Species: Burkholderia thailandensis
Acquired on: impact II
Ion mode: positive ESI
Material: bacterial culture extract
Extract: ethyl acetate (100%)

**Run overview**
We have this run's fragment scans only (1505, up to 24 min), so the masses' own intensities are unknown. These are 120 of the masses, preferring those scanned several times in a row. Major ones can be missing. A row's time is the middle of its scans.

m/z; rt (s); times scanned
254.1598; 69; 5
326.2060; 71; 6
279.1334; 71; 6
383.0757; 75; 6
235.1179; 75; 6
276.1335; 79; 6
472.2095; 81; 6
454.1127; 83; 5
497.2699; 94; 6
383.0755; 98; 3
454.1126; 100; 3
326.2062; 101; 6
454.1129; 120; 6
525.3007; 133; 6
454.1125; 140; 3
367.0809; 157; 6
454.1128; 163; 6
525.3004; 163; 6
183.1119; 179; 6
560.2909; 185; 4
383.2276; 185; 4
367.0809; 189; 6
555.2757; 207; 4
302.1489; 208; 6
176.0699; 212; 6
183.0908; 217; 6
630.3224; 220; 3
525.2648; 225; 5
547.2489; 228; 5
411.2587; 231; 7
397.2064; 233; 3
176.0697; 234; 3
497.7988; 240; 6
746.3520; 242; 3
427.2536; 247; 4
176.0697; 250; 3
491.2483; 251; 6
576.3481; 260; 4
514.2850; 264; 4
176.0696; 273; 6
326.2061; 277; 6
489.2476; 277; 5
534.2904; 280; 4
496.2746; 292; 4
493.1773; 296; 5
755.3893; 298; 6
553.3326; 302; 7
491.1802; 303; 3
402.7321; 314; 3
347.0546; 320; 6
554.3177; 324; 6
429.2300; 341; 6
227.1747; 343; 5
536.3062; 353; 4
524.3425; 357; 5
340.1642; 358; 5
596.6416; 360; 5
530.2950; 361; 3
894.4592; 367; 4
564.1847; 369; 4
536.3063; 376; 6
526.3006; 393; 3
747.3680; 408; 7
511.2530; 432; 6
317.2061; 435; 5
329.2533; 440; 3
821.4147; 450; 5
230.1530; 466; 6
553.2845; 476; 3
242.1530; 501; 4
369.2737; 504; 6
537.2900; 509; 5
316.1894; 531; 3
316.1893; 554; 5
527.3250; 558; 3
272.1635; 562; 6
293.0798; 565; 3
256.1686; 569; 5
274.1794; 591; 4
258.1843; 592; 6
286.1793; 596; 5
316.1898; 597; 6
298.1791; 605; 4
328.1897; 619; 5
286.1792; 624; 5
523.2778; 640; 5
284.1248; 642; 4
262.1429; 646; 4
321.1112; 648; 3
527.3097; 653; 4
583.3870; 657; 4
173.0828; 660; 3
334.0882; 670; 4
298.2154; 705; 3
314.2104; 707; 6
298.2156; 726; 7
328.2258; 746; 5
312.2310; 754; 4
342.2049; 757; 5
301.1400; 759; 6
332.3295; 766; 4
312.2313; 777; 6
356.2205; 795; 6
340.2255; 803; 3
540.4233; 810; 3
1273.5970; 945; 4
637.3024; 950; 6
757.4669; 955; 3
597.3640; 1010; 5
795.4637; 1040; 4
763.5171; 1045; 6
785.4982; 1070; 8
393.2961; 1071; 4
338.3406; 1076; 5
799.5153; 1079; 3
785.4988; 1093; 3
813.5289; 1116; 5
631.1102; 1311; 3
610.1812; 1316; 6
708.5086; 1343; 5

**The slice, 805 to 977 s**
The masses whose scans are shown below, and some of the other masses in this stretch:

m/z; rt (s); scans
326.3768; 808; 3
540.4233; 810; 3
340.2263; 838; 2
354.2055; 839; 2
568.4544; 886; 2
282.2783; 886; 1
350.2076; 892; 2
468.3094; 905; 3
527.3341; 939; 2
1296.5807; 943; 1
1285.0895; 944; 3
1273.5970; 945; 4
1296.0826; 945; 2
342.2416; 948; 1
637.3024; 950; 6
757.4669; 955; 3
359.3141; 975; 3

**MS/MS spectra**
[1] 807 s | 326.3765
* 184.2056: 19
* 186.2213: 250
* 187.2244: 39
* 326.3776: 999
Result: [M]+ of C22H48N: Didecyl-dimethylammonium, CCCCCCCCCC[N+](C)(C)CCCCCCCCCC, or an isomer much like it.
Annotated peaks: 184.2056: C12H26N+ (C10H22 lost) | 186.2213: C12H28N+ (C10H20 lost) | 326.3776: C22H48N+ (precursor)

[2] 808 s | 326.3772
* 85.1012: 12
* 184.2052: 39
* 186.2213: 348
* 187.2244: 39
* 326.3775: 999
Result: [M]+ of C22H48N: Didecyl-dimethylammonium, CCCCCCCCCC[N+](C)(C)CCCCCCCCCC, or an isomer much like it. Class: Organonitrogen compounds.
Annotated peaks: 184.2052: C12H26N+ (C10H22 lost) | 186.2213: C12H28N+ (C10H20 lost) | 326.3775: C22H48N+ (precursor)

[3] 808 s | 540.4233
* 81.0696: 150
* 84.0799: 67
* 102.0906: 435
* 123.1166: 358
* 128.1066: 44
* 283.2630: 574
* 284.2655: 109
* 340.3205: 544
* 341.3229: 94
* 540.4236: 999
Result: The ion is C31H58NO6+. Class: Fatty Acyls.
Annotated peaks: 81.0696: C6H9+ | 84.0799: C5H10N+ | 102.0906: C5H12NO+ | 123.1166: C9H15+ | 128.1066: C7H14NO+ | 283.2630: C18H35O2+ | 340.3205: C21H42NO2+ | 540.4236: C31H58NO6+ (precursor)

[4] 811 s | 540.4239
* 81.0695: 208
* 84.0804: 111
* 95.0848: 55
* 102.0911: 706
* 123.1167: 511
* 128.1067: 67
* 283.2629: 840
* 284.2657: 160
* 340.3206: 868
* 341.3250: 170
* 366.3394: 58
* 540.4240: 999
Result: The ion is C31H58NO6+. Class: Fatty Acyls.
Annotated peaks: 81.0695: C6H9+ | 84.0804: C5H10N+ | 95.0848: C7H11+ | 102.0911: C5H12NO+ | 123.1167: C9H15+ | 128.1067: C7H14NO+ | 283.2629: C18H35O2+ | 340.3206: C21H42NO2+ | 540.4240: C31H58NO6+ (precursor)

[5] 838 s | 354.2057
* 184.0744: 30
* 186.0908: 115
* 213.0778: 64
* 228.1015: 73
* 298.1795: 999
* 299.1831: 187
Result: The ion is C22H28NO3+.
Annotated peaks: 186.0908: C12H12NO+ (C10H16O2 lost) | 228.1015: C14H14NO2+ (C8H14O lost) | 298.1795: C19H24NO2+ (C3H4O lost)

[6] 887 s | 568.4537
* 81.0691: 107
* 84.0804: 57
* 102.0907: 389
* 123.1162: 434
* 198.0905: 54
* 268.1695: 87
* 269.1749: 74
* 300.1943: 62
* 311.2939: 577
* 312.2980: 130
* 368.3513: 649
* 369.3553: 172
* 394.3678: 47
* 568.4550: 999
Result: Likely formula C33H61NO6 ([M+H]+, ion C33H62NO6+). Class: Fatty Acyls.
Annotated peaks: 81.0691: C6H9+ | 84.0804: C5H10N+ | 102.0907: C5H12NO+ | 123.1162: C9H15+ | 198.0905: C13H12NO+ | 268.1695: C18H22NO+ | 300.1943: C19H26NO2+ | 311.2939: C20H39O2+ | 368.3513: C23H46NO2+ | 394.3678: C25H48NO2+ (C8H14O4 lost) | 568.4550: C33H62NO6+ (precursor)
Chance of each structure for C33H61NO6 [M+H]+: CCCCCCCCCCCCCCCCCC(=O)OCCN1C(C)(C)CC(OC(=O)CCC(=O)O)CC1(C)C (in silico): 0.22 | something else: 0.78

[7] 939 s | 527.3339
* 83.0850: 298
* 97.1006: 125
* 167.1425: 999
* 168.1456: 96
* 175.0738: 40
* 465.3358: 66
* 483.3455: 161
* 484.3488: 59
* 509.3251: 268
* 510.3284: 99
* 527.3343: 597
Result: The ion is C32H47O6+.
Annotated peaks: 83.0850: C6H11+ | 97.1006: C7H13+ | 167.1425: C11H19O+ | 175.0738: C11H11O2+ | 465.3358: C31H45O3+ (CH2O3 lost) | 483.3455: C31H47O4+ (CO2 lost) | 509.3251: C32H45O5+ (H2O lost) | 527.3343: C32H47O6+ (precursor)

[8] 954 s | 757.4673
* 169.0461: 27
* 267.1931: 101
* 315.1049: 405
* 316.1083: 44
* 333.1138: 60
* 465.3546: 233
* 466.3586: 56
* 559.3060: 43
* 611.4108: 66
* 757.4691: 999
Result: Likely formula C38H70O13 ([M+Na]+, ion C38H70NaO13+). Class: Fatty Acyls.
Annotated peaks: 169.0461: C6H10NaO4+ | 315.1049: C12H20NaO8+ | 333.1138: C12H22NaO9+ | 559.3060: C26H48NaO11+ (C12H22O2 lost) | 611.4108: C32H60NaO9+ (C6H10O4 lost) | 757.4691: C38H70NaO13+ (precursor)
Chance of each structure for C38H70O13 [M+Na]+: CCCCCCCCCCCC(CC(=O)OC(CCCCCCCCC)CC(=O)O)OC1OC(C)C(O)C(O)C1OC1OC(C)C(O)C(O)C1O (in silico): 0.21 | something else: 0.79

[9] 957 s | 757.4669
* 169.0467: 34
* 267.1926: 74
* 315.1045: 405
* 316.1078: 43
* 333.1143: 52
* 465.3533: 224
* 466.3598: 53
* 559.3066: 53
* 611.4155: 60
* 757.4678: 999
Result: Likely formula C38H70O13 ([M+Na]+, ion C38H70NaO13+). Class: Fatty Acyls.
Annotated peaks: 169.0467: C6H10NaO4+ | 267.1926: C14H28NaO3+ | 315.1045: C12H20NaO8+ | 333.1143: C12H22NaO9+ | 465.3533: C26H50NaO5+ | 559.3066: C26H48NaO11+ (C12H22O2 lost) | 757.4678: C38H70NaO13+ (precursor)
Chance of each structure for C38H70O13 [M+Na]+: CCCCCCCCCCCC(CC(=O)OC(CCCCCCCCC)CC(=O)O)OC1OC(C)C(O)C(O)C1OC1OC(C)C(O)C(O)C1O (in silico): 0.21 | something else: 0.79

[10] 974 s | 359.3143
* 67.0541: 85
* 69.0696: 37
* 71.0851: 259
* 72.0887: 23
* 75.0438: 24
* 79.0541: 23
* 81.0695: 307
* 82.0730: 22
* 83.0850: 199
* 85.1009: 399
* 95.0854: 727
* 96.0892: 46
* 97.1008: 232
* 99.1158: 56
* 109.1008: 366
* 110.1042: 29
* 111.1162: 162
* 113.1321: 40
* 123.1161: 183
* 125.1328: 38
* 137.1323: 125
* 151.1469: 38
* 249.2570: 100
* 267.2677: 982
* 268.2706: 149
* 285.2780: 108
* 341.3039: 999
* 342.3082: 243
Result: MG 18:0, C21H42O4, [M+H]+ (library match). Class: monoacylglycerol.
Annotated peaks: 67.0541: C5H7+ | 69.0696: C5H9+ | 71.0851: C5H11+ | 75.0438: C3H7O2+ | 81.0695: C6H9+ | 83.0850: C6H11+ | 85.1009: C6H13+ | 95.0854: C7H11+ | 97.1008: C7H13+ | 99.1158: C7H15+ | 109.1008: C8H13+ | 111.1162: C8H15+ | 123.1161: C9H15+ | 125.1328: C9H17+ | 137.1323: C10H17+ | 151.1469: C11H19+ | 249.2570: C18H33+ | 267.2677: C18H35O+ (C3H8O3 lost) | 285.2780: C18H37O2+ (C3H6O2 lost) | 341.3039: C21H41O3+ (H2O lost)

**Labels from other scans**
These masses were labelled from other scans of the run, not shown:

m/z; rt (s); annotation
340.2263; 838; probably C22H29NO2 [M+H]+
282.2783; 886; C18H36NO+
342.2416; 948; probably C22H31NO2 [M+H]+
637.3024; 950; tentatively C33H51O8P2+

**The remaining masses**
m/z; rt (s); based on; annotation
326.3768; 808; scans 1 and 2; Didecyl-dimethylammonium or an isomer, C22H48N [M]+, usually a lab contaminant
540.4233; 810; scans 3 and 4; C31H58NO6+
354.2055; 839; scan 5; C22H28NO3+
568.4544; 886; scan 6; probably C33H61NO6 [M+H]+
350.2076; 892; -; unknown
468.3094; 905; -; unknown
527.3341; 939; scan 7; C32H47O6+
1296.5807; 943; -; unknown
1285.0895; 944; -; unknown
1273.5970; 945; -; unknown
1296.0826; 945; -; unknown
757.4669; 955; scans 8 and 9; probably C38H70O13 [M+Na]+
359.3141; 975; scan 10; putatively MG 18:0, C21H42O4 [M+H]+